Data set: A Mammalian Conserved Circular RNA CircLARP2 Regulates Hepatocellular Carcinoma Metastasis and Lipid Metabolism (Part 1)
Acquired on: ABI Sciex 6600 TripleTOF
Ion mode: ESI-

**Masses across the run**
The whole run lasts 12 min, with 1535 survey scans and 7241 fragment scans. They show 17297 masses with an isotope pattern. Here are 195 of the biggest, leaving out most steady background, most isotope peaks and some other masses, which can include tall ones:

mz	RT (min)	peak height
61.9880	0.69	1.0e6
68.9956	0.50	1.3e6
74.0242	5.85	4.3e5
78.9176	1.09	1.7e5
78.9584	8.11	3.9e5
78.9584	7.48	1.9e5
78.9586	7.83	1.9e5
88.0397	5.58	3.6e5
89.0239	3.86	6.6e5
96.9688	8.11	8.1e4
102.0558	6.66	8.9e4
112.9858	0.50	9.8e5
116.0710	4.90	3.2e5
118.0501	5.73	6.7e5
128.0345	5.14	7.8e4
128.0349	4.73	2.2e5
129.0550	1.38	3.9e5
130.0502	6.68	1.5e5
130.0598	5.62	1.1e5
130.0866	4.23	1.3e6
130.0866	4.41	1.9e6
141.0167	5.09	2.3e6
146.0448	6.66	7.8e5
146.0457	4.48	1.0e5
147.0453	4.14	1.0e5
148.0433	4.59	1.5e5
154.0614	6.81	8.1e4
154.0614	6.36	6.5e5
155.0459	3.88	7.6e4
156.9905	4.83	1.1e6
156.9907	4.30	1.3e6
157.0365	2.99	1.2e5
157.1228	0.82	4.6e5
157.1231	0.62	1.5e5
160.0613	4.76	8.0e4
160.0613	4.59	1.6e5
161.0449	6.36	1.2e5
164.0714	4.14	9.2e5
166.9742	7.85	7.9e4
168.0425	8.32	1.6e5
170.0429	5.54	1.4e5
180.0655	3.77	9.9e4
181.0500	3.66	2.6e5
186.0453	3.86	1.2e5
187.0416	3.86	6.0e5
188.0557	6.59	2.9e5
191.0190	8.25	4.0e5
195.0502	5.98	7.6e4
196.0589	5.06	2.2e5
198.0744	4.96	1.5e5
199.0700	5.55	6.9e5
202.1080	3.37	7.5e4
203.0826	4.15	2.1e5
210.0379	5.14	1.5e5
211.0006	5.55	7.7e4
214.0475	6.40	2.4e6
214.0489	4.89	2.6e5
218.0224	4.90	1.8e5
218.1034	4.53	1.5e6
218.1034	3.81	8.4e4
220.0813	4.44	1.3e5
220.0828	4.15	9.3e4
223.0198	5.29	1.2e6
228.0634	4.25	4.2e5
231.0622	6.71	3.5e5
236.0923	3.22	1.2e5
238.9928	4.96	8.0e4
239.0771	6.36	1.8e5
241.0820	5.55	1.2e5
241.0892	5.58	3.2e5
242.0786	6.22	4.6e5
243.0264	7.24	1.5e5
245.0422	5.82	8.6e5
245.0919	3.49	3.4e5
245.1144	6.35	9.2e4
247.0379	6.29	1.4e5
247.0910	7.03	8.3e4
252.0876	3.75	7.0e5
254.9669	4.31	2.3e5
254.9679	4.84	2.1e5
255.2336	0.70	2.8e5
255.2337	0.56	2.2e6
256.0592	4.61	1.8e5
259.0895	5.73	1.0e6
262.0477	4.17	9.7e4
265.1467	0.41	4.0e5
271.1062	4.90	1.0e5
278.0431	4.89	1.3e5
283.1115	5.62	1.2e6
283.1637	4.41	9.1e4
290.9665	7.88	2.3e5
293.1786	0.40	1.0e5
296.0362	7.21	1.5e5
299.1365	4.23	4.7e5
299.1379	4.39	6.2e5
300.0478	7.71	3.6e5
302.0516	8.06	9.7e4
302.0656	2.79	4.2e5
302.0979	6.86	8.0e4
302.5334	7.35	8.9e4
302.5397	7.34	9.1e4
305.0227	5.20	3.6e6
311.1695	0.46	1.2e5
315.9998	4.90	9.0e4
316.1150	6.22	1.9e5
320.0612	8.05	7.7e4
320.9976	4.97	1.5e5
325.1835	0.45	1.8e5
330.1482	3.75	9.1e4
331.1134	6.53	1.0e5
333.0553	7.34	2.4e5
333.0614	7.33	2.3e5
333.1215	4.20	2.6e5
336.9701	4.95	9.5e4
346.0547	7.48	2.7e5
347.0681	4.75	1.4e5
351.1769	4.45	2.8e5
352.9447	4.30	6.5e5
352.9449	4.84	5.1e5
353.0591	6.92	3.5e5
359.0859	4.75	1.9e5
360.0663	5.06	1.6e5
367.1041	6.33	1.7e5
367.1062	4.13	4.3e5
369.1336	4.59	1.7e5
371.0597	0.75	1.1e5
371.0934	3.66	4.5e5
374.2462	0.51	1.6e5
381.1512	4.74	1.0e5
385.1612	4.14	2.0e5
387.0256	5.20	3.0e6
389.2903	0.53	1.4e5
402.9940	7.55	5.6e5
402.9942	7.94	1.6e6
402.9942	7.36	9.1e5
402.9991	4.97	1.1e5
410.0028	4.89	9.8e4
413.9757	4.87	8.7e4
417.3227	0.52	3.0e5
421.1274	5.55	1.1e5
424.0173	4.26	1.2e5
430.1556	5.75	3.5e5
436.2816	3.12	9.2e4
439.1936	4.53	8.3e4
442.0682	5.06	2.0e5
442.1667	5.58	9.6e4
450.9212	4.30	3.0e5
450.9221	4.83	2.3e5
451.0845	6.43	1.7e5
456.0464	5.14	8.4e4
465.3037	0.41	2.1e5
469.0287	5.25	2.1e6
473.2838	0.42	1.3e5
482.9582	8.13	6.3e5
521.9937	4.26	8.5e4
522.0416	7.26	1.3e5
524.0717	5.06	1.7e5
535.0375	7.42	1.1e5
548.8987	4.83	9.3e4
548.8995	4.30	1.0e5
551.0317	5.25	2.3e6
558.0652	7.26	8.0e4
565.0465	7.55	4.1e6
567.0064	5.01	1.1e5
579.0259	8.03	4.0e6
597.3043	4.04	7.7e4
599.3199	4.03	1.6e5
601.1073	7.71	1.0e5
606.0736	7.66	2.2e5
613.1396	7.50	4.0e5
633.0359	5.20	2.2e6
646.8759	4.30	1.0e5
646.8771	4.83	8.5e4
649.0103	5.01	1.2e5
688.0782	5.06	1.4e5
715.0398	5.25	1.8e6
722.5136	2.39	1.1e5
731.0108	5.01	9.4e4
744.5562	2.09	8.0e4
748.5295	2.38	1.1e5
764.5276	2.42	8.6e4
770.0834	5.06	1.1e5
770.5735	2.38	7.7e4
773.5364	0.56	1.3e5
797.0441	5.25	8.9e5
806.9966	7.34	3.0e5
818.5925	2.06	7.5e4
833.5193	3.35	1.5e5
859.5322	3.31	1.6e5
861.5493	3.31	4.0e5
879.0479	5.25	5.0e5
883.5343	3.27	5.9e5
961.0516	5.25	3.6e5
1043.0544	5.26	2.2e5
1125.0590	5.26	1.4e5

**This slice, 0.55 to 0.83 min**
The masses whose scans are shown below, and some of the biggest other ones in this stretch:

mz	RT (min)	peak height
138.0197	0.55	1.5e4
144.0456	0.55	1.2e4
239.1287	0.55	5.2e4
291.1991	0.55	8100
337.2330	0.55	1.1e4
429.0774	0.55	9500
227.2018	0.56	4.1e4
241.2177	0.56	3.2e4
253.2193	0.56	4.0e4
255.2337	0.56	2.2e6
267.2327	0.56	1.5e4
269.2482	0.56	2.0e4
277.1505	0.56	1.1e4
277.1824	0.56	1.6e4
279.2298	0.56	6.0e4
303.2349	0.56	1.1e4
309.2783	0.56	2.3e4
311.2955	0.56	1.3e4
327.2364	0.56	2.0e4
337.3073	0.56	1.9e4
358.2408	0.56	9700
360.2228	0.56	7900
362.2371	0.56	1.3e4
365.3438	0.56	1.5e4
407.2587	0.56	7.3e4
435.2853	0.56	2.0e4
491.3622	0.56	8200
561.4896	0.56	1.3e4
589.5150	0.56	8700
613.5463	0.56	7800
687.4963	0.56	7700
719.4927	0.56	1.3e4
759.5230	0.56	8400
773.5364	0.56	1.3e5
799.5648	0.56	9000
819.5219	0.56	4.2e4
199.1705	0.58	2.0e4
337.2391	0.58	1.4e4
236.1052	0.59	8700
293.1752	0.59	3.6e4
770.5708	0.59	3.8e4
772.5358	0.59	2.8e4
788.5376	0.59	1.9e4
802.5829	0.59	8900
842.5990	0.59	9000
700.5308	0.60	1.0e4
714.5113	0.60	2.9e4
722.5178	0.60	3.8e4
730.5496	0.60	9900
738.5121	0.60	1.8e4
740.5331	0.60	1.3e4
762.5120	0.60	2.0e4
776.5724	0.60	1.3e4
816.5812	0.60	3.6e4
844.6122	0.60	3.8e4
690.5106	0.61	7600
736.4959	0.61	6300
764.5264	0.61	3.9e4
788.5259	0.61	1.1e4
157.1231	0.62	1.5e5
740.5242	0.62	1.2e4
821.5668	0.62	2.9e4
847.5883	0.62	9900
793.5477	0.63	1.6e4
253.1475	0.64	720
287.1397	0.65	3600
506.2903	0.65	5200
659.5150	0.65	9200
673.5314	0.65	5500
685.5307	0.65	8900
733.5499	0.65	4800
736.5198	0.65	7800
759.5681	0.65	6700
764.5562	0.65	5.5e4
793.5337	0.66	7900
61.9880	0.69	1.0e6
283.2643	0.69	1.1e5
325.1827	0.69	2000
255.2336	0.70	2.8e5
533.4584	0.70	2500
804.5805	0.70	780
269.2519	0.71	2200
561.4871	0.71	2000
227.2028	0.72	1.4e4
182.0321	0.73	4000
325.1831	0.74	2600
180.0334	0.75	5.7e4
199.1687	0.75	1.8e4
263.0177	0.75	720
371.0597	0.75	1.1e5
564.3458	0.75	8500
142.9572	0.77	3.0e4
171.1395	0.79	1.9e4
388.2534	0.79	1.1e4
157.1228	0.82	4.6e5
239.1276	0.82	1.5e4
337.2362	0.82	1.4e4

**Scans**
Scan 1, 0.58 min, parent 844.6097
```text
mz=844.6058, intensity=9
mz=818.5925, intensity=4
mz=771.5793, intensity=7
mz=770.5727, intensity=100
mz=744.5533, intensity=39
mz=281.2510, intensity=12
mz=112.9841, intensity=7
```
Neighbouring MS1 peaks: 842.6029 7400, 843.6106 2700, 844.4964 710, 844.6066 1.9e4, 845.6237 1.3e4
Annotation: Ion formula C46H87NO10P-; adduct and structure open. Confidence 0.99. Likely class: Glycerophospholipids.
Peaks:
  844.6058 C46H87NO10P- (precursor)
  818.5925 C44H85NO10P-
  744.5533 C41H79NO8P-

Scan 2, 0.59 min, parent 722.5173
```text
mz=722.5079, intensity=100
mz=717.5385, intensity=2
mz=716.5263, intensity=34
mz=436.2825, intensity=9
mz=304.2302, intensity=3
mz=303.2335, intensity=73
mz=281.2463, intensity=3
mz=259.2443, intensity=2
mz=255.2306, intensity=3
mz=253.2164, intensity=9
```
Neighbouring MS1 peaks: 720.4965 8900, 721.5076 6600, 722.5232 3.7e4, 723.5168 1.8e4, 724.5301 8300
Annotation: Likely formula C41H74NO7P ([M-H]-, ion C41H73NO7P-). Confidence 0.86. Likely class: Glycerophospholipids.
Peaks:
  722.5079 C41H73NO7P- (precursor)
  436.2825 C21H43NO6P-
  304.2302 C19H30NO2-
  303.2335 C20H31O2-
  281.2463 C18H33O2-
  255.2306 C16H31O2-
  253.2164 C16H29O2-

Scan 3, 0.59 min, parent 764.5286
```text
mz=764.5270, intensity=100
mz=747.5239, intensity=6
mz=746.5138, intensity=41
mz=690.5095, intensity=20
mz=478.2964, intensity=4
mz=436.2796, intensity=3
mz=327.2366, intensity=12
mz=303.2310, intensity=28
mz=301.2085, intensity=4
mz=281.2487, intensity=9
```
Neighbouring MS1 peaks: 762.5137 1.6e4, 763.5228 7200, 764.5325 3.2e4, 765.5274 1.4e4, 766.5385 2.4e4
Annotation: Likely formula C43H76NO8P ([M-H]-, ion C43H75NO8P-). This scan alone may not settle the call. Confidence 0.92.
Peaks:
  764.5270 C43H75NO8P- (precursor)
  746.5138 C43H73NO7P-
  478.2964 C23H45NO7P-
  436.2796 C21H43NO6P-
  303.2310 C20H31O2-
  281.2487 C18H33O2-

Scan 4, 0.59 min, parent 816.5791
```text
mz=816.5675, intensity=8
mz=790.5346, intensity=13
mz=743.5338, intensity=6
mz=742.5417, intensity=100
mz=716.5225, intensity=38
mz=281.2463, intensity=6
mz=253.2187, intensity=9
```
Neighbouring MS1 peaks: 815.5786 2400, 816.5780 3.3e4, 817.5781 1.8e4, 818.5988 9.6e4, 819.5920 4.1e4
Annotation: Ion formula C44H83NO10P-; adduct and structure open. Confidence 0.99.
Peaks:
  816.5675 C44H83NO10P- (precursor)
  716.5225 C39H75NO8P-
  281.2463 C18H33O2-
  253.2187 C16H29O2-

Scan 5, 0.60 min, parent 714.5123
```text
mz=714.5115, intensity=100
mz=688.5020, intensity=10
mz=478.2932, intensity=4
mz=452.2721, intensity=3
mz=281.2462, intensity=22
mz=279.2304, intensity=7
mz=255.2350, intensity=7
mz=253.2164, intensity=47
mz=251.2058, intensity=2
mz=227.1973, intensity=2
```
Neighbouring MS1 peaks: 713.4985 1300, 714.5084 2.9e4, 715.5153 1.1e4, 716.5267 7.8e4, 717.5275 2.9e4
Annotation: Likely formula C39H74NO8P ([M-H]-, ion C39H73NO8P-). Confidence 0.97. Likely class: Glycerophospholipids.
Peaks:
  714.5115 C39H73NO8P- (precursor)
  478.2932 C23H45NO7P-
  281.2462 C18H33O2-
  279.2304 C18H31O2-
  253.2164 C16H29O2-

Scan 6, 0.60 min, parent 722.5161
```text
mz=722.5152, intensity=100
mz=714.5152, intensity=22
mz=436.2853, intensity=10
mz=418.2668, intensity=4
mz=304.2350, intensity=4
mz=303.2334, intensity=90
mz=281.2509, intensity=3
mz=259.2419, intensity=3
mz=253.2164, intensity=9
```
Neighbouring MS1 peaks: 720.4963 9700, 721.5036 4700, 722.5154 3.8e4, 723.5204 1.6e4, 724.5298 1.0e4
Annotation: Likely formula C41H74NO7P ([M-H]-, ion C41H73NO7P-). Confidence 0.96. Likely class: Glycerophospholipids.
Peaks:
  722.5152 C41H73NO7P- (precursor)
  436.2853 C21H43NO6P-
  303.2334 C20H31O2-
  253.2164 C16H29O2-

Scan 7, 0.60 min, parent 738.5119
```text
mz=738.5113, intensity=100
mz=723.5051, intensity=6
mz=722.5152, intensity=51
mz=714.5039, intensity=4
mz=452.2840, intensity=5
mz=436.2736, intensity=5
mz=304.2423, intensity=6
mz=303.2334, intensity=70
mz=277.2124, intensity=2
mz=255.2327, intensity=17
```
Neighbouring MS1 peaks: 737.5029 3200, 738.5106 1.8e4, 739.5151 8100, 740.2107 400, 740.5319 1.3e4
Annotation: Lipid PE 36:4 (C41H74NO8P, [M-H]-); chains and positions are not fixed. Confidence 0.91.
Peaks:
  738.5113 C41H73NO8P- (precursor)
  303.2334 C20H31O2-
  255.2327 C16H31O2-

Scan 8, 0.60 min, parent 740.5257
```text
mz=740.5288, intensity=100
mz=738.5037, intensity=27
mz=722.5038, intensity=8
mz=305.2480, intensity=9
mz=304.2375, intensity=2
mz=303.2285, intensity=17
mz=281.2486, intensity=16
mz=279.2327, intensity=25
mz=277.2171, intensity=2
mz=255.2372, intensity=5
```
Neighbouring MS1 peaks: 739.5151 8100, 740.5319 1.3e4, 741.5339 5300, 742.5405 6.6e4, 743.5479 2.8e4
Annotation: Lipid: PE 18:1_18:2 (C41H76NO8P, [M-H]-).
Peaks:
  740.5288 C41H75NO8P- (precursor)
  305.2480 C20H33O2-
  281.2486 C18H33O2-
  279.2327 C18H31O2-
  277.2171 C18H29O2-

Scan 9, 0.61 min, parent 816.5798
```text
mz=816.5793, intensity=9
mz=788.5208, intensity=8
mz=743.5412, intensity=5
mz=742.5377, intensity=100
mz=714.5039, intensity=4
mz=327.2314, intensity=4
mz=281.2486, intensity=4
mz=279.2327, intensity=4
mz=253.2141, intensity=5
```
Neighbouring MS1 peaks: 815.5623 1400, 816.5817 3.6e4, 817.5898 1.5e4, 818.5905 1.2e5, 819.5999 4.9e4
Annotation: Ion formula C44H83NO10P-; adduct and structure open. Confidence 0.98. Likely class: Glycerophospholipids.
Peaks:
  816.5793 C44H83NO10P- (precursor)
  742.5377 C41H77NO8P-
  281.2486 C18H33O2-

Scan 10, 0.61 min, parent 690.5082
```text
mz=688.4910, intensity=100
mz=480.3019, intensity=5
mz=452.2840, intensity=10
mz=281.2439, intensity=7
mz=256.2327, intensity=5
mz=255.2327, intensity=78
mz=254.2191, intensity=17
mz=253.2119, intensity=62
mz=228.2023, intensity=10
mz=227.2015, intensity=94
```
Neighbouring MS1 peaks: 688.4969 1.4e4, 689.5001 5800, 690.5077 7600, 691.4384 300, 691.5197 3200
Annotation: Level 3: PE 16:0_16:0 | C37H74NO8P | [M-H]-.
Peaks:
  255.2327 C16H31O2-
  227.2015 C14H27O2-

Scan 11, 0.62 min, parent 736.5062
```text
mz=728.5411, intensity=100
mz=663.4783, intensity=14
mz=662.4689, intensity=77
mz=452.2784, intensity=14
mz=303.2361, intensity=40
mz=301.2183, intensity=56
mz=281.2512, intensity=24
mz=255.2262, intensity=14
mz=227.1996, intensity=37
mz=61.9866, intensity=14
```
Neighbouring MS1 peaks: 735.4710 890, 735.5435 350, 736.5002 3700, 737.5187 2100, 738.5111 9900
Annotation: Comes out with scan 5, and the two masses fit one molecule, C39H74NO8P, as [M-H]- there and [M+Na-2H]- here. Going by this scan only: Ion formula probably C39H76ClNO7P-. Another ion of the same compound would help confirm this.

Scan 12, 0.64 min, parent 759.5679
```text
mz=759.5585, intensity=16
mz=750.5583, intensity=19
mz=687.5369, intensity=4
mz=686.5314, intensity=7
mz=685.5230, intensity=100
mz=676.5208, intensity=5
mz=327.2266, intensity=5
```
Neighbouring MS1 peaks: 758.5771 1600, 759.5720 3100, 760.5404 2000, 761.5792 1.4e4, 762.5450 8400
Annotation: Ion formula probably C41H80N2O8P-. Confidence 0.82.
Peaks:
  759.5585 C41H80N2O8P- (precursor)
  687.5369 C39H76O7P-
  685.5230 C38H74N2O6P-

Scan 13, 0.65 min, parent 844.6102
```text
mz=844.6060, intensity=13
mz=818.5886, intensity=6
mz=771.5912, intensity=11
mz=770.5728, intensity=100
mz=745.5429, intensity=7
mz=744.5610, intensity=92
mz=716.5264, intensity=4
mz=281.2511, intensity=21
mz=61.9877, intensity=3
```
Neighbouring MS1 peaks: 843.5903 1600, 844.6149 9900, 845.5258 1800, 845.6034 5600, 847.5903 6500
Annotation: [M+CH3COO]- of PC 18:1_18:1, C44H84NO8P (rule-based lipid annotation). Chain lengths come from the fragments; sn-positions and double-bond positions are open.
Peaks:
  844.6060 C46H87NO10P- (precursor)
  818.5886 C44H85NO10P-
  771.5912 C44H84O8P-
  745.5429 C41H78O9P-

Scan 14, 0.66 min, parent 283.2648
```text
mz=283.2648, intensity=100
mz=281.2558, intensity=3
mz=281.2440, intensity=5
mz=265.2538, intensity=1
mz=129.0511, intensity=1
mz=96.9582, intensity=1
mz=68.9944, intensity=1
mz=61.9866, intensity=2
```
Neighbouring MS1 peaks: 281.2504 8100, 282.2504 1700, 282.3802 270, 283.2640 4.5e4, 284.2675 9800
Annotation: Ion formula probably C18H35O2-.

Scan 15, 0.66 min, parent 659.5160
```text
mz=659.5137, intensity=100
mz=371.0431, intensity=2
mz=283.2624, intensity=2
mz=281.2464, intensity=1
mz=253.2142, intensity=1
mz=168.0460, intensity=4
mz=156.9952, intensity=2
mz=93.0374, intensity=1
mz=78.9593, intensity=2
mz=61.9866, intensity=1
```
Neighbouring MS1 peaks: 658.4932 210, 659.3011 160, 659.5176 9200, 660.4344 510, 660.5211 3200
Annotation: Ion formula probably C36H72N2O6P-. Confidence 0.61.
Peaks:
  659.5137 C36H72N2O6P- (precursor)
  283.2624 C18H35O2-
  281.2464 C18H33O2-
  168.0460 C11H6NO-
  78.9593 O3P-

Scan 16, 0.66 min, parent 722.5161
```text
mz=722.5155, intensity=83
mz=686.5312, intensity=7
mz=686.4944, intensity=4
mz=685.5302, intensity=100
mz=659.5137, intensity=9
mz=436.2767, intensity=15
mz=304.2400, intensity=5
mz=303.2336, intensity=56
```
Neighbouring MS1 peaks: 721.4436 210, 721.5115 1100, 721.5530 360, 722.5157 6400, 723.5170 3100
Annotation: Elutes with scan 8, and the two masses fit one molecule, C41H76NO8P, as [M-H]- there and [M-H-H2O]- here. The ion is then C41H73NO7P-.

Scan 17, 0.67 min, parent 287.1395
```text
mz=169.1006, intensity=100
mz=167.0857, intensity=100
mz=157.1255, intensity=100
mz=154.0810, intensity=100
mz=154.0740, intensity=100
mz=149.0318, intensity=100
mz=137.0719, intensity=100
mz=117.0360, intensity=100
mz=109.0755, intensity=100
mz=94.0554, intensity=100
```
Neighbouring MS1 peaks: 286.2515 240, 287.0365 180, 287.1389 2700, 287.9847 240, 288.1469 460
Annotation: Ion formula probably C16H19N2O3-. This scan alone may not settle the call. Much of the strong signal is not assigned to this ion.

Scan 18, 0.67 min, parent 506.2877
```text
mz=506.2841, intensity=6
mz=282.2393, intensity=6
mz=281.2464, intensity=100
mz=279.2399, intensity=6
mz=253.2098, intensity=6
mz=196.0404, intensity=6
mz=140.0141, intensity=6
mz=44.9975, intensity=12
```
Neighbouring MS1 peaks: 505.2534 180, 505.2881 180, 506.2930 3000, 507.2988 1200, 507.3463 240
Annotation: Likely formula C24H46NO8P ([M-H]-, ion C24H45NO8P-). Confidence 0.95. Likely class: Glycerophospholipids.
Structure candidates for C24H46NO8P [M-H]-, most likely first:
  CCCCCCCCC=CCCCCCCCC(=O)OCC(COP(=O)(O)OCCN)OC=O (in silico), p=15%
  CCCCCCCCC=CCCCCCCCC(=O)OC(COC=O)COP(=O)(O)OCCN (in silico), p=8%
  not listed, p=77%
Peaks:
  506.2841 C24H45NO8P- (precursor)
  281.2464 C18H33O2-
  44.9975 CHO2-

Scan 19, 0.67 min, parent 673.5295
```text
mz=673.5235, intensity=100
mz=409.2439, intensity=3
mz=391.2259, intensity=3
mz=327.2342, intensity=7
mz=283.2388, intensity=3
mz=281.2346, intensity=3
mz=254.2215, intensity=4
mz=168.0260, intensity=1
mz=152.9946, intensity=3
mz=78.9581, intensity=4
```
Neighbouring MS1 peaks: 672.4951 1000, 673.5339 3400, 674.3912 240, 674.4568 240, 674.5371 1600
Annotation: Tentatively the lipid SM 32:1;O2 (C37H75N2O6P, [M-H]-). Confidence 0.51.
Peaks:
  673.5235 C37H74N2O6P- (precursor)
  409.2439 C18H38N2O6P-
  391.2259 C19H36O6P-
  327.2342 C22H31O2-
  283.2388 C16H31N2O2-
  78.9581 O3P-

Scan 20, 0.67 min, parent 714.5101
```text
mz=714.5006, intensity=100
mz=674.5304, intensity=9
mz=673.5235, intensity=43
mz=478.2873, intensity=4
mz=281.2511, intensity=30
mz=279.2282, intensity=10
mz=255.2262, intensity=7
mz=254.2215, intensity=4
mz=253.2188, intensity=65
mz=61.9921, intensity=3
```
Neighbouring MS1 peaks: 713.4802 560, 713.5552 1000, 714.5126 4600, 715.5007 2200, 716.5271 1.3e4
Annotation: Likely formula C39H74NO8P ([M-H]-, ion C39H73NO8P-).

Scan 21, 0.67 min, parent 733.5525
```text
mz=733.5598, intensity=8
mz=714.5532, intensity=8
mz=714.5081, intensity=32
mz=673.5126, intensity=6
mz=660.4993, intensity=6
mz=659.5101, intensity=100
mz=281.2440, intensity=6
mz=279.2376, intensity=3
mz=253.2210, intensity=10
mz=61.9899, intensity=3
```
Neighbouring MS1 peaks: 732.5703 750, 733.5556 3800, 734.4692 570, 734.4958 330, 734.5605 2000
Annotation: Comes out with scan 19, and together they fit one molecule, C37H75N2O6P, as [M-H]- there and [M+CH3COO]- here. So this ion is probably C39H78N2O8P-.
Peaks:
  673.5126 C38H74O7P-
  660.4993 C36H71NO7P-
  659.5101 C36H72N2O6P-

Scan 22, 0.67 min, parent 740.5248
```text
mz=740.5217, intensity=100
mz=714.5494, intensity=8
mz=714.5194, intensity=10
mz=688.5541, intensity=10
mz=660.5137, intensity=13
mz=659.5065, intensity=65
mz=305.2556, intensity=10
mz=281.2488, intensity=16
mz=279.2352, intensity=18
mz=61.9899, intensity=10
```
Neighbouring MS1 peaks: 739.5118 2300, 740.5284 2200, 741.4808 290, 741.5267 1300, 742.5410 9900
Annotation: Ion formula probably C41H75NO8P-. Confidence 0.78.
Peaks:
  740.5217 C41H75NO8P- (precursor)
  660.5137 C40H71NO4P-
  281.2488 C18H33O2-

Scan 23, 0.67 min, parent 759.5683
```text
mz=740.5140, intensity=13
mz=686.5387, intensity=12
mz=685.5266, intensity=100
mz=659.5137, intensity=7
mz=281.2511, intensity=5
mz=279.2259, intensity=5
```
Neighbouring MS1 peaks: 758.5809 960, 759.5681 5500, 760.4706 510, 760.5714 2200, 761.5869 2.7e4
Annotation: Ion formula probably C41H80N2O8P-. Confidence 0.81.
Peaks:
  685.5266 C38H74N2O6P-
  659.5137 C36H72N2O6P-

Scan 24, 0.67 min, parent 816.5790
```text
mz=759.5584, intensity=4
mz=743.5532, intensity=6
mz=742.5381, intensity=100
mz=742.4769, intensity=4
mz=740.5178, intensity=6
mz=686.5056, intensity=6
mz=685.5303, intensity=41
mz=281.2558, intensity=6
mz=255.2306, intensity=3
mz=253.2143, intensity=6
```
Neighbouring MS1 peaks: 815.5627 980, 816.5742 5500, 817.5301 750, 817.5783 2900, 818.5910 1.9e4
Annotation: Ion formula C44H83NO10P-; adduct and structure open. Confidence 0.98. Likely class: Glycerophospholipids.
Peaks:
  759.5584 C42H80O9P-
  742.5381 C41H77NO8P-
  740.5178 C41H75NO8P-

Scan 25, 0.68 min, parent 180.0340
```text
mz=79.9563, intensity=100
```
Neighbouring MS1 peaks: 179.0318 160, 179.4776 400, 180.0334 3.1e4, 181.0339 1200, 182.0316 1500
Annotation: Likely formula C5H11NO4S ([M-H]-, ion C5H10NO4S-). This scan alone may not settle the call. Confidence 0.92.
Structure candidates for C5H11NO4S [M-H]-, most likely first:
  Acamprosate, CC(=O)NCCCS(=O)(=O)O, p=13%
  CC(C)C(N)C(=O)S(=O)(=O)O (in silico), p=12%
  diethylamino(oxo)methanesulfonic acid, CCN(CC)C(=O)S(=O)(=O)O, p=6%
  not listed, p=69%

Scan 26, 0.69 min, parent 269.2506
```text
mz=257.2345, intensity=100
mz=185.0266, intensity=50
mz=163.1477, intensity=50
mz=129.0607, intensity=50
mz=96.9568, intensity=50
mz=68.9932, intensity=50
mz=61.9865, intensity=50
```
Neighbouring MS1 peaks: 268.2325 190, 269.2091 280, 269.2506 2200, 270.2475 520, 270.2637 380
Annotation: Ion formula C17H33O2-; adduct and structure open. This scan alone may not settle the call. Much of the strong signal is not assigned to this ion.

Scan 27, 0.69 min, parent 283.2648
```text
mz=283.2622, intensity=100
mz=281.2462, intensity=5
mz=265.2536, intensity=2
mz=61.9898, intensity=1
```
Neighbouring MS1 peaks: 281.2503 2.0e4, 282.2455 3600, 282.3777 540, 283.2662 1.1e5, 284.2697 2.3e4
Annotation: Ion formula C18H35O2-; adduct and structure open.

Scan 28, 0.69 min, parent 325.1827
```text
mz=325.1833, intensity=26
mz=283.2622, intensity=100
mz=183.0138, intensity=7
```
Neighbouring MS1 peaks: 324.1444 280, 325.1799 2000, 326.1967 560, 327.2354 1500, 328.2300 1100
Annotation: Ion formula probably C18H29O3S-. This scan alone may not settle the call. Much of the strong signal is not assigned to this ion.

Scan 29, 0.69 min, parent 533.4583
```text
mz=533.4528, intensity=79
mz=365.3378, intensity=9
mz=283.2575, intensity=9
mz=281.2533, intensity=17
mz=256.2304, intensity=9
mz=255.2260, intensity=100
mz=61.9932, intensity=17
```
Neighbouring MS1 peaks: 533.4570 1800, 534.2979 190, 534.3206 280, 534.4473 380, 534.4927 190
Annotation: Ion formula C34H61O4-; adduct and structure open. This scan alone may not settle the call. Much of the strong signal is not assigned to this ion.

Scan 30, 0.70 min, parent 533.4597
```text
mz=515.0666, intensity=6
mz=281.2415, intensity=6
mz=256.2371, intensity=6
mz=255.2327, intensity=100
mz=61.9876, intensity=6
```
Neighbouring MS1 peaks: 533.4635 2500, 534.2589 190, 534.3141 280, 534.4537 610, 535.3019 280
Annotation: [M-H]- of C34H62O4; a weak lead is FAHFA 16:0/18:2, CCCCCC=CCC=CC(CCCCCCC(=O)O)OC(=O)CCCCCCCCCCCCCCC or something close to it. Confidence 0.67.
Structure candidates for C34H62O4 [M-H]-, most likely first:
  FAHFA 16:0/18:2, CCCCCC=CCC=CC(CCCCCCC(=O)O)OC(=O)CCCCCCCCCCCCCCC, p=14%
  not listed, p=86%
Peaks:
  255.2327 C16H31O2-

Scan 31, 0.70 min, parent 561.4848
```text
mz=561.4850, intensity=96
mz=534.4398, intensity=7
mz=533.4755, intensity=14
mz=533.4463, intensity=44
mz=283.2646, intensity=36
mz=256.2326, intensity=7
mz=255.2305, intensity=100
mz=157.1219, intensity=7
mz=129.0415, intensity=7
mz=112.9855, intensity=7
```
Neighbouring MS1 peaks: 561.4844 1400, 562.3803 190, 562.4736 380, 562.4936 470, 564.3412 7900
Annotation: Ion formula probably C36H65O4-. This scan alone may not settle the call. Confidence 0.87.
Peaks:
  561.4850 C36H65O4- (precursor)
  283.2646 C18H35O2-
  255.2305 C16H31O2-
  157.1219 C9H17O2-

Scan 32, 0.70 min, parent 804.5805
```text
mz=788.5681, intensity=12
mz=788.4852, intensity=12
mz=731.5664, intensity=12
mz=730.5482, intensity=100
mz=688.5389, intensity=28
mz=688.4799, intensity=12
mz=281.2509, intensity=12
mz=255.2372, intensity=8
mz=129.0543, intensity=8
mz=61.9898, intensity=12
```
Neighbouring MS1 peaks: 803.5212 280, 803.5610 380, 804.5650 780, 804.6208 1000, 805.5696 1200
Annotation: Ion formula probably C43H83NO10P-.

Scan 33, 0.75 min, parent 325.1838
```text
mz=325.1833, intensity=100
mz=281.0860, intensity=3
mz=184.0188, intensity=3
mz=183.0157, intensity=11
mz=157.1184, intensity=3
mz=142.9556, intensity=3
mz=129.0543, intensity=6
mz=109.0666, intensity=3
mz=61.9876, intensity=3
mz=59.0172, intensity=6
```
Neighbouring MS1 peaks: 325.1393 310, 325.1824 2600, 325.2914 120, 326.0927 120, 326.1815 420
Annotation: Ion formula probably C18H29O3S-.

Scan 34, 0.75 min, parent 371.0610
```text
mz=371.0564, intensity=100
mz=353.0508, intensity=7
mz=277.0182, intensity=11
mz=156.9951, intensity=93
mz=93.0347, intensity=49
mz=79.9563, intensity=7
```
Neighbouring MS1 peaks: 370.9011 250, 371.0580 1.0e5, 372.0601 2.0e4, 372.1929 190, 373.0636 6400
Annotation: Tentatively 2-[hydroxy-bis(4-hydroxyphenyl)methyl]benzenesulfonic acid, O=S(=O)(O)c1ccccc1C(O)(c1ccc(O)cc1)c1ccc(O)cc1 (C19H16O6S, [M-H]-). Confidence 0.59.
Structure candidates for C19H16O6S [M-H]-, most likely first:
  2-[hydroxy-bis(4-hydroxyphenyl)methyl]benzenesulfonic acid, O=S(=O)(O)c1ccccc1C(O)(c1ccc(O)cc1)c1ccc(O)cc1, p=59%
  not listed, p=41%
Peaks:
  371.0564 C19H15O6S- (precursor)
  353.0508 C19H13O5S-
  277.0182 C13H9O5S-
  156.9951 C6H5O3S-
  93.0347 C6H5O-

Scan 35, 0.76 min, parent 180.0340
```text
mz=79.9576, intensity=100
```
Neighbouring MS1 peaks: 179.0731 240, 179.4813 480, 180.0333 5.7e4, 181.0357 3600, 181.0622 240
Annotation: Likely formula C5H11NO4S ([M-H]-, ion C5H10NO4S-). This scan alone may not settle the call. Confidence 0.92.
Structure candidates for C5H11NO4S [M-H]-, most likely first:
  Acamprosate, CC(=O)NCCCS(=O)(=O)O, p=13%
  CC(C)C(N)C(=O)S(=O)(=O)O (in silico), p=12%
  diethylamino(oxo)methanesulfonic acid, CCN(CC)C(=O)S(=O)(=O)O, p=6%
  not listed, p=69%

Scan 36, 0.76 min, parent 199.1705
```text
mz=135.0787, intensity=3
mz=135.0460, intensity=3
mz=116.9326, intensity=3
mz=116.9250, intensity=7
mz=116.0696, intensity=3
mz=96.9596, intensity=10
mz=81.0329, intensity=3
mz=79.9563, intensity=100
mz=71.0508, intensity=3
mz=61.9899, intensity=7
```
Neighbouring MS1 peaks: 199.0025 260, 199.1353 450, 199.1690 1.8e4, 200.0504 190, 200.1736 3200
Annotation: Ion formula probably C12H23O2-. Much of the strong signal is not assigned to this ion.

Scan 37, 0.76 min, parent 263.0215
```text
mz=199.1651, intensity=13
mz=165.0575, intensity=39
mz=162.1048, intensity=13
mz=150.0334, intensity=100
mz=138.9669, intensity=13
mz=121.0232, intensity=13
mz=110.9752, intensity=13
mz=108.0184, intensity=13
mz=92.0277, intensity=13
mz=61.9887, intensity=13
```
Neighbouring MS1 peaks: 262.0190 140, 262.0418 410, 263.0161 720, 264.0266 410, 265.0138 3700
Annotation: Ion formula probably C9H11O7S-. This scan alone may not settle the call. Much of the strong signal is not assigned to this ion.

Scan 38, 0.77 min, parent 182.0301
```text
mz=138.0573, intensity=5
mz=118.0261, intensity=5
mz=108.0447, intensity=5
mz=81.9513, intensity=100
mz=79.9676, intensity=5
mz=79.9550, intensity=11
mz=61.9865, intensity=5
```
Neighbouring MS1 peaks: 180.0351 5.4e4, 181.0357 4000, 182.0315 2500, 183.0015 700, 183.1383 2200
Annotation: Likely inorganic or metal-containing ion. Confidence 0.65.

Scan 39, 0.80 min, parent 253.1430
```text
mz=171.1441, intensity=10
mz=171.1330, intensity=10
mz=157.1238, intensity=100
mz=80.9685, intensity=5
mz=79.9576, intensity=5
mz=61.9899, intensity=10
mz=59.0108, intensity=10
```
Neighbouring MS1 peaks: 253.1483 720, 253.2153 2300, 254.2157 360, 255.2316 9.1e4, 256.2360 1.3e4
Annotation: By mass alone: 157.1238 C9H17O2-. Ranked ion formulas (unconfirmed): C14H21O4- 0.17.

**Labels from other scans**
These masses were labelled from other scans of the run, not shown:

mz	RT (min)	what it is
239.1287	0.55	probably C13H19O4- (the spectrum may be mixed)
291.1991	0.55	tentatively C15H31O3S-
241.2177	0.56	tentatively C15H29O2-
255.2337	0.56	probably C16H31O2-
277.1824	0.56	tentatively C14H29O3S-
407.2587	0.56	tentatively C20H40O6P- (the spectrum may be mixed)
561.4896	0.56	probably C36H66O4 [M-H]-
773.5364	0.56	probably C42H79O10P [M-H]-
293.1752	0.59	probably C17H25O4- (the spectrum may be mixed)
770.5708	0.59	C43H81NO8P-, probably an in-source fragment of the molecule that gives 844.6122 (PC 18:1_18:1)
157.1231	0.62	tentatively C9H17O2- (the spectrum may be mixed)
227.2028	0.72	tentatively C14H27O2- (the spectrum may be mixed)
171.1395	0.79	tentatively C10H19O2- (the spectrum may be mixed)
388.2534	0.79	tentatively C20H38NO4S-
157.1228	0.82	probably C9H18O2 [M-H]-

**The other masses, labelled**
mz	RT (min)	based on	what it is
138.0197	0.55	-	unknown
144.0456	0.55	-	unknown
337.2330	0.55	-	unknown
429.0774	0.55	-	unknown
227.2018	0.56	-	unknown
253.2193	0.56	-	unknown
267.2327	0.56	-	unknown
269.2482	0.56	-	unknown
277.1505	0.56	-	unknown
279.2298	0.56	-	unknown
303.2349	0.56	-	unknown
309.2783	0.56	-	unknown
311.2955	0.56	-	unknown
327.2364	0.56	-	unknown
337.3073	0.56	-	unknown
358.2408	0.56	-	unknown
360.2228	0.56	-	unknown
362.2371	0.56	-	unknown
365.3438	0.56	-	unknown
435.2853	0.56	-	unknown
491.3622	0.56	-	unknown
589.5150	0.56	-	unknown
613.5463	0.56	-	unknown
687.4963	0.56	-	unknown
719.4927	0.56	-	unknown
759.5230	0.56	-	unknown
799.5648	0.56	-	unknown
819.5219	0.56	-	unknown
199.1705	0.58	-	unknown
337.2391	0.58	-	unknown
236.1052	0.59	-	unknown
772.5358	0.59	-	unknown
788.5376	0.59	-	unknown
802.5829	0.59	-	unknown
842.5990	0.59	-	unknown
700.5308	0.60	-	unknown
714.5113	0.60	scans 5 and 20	probably C39H74NO8P [M-H]-
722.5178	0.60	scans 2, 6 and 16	probably C41H74NO7P [M-H]-
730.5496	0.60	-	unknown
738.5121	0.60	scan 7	PE 36:4, C41H74NO8P [M-H]-
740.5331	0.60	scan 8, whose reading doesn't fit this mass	unknown
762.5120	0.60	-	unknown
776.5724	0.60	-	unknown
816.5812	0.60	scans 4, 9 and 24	C44H83NO10P-
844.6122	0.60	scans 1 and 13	PC 18:1_18:1, C44H84NO8P [M+CH3COO]-
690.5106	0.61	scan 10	PE 16:0_16:0, C37H74NO8P [M-H]-
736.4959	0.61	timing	probably [M+Na-2H]- of the molecule that gives 714.5113 (C39H74NO8P)
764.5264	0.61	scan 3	probably C43H76NO8P [M-H]-
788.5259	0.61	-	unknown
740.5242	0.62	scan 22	tentatively C41H75NO8P-
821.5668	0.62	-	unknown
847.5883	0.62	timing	probably [M+NO3]- of the molecule that gives 844.6122 (PC 18:1_18:1)
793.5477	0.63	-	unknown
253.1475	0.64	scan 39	unknown
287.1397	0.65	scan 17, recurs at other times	tentatively C16H19N2O3- (the spectrum may be mixed) (perhaps background, or a peak's tail)
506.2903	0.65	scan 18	probably C24H46NO8P [M-H]-
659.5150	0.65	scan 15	tentatively C36H72N2O6P-
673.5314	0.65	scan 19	tentatively SM 32:1;O2, C37H75N2O6P [M-H]-
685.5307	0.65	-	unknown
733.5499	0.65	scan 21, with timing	probably [M+CH3COO]- of the molecule that gives 673.5314 (tentatively SM 32:1;O2)
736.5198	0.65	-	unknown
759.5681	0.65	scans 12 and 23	tentatively C41H80N2O8P-
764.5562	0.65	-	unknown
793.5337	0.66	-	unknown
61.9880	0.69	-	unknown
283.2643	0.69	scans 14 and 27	tentatively C18H35O2-
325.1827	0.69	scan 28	tentatively C18H29O3S- (the spectrum may be mixed)
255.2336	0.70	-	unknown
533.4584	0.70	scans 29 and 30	tentatively FAHFA 16:0/18:2 or an isomer, C34H62O4 [M-H]-
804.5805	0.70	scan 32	tentatively C43H83NO10P-
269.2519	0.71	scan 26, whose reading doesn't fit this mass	unknown
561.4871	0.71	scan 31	tentatively C36H65O4-
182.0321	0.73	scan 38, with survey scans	probably an isotope peak of 180.0334
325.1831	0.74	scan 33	tentatively C18H29O3S-
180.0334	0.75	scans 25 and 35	probably C5H11NO4S [M-H]-
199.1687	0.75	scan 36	tentatively C12H23O2- (the spectrum may be mixed)
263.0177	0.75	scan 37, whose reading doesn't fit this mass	unknown
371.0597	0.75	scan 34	tentatively 2-[hydroxy-bis(4-hydroxyphenyl)methyl]benzenesulfonic acid, C19H16O6S [M-H]-, usually a lab contaminant
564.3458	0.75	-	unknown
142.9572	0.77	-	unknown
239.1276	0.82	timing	probably [M-H+CH3COONa]- of the molecule that gives 157.1228 (C9H18O2)
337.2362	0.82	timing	probably [2M+Na-2H]- of the molecule that gives 157.1228 (C9H18O2)

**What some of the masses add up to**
- At 0.60 min, 3 masses probably come from one molecule, PC 18:1_18:1 (C44H84NO8P): 844.6122 [M+CH3COO]-, 847.5883 [M+NO3]- and 770.5708 fragment.
- At 0.60 min, 2 masses probably come from one molecule, C39H74NO8P: 714.5113 [M-H]- and 736.4959 [M+Na-2H]-.
- At 0.65 min, 2 masses probably come from one molecule, tentatively SM 32:1;O2 (C37H75N2O6P): 673.5314 [M-H]- and 733.5499 [M+CH3COO]-.
- At 0.82 min, 3 masses probably come from one molecule, C9H18O2: 157.1228 [M-H]-, 239.1276 [M-H+CH3COONa]- and 337.2362 [2M+Na-2H]-.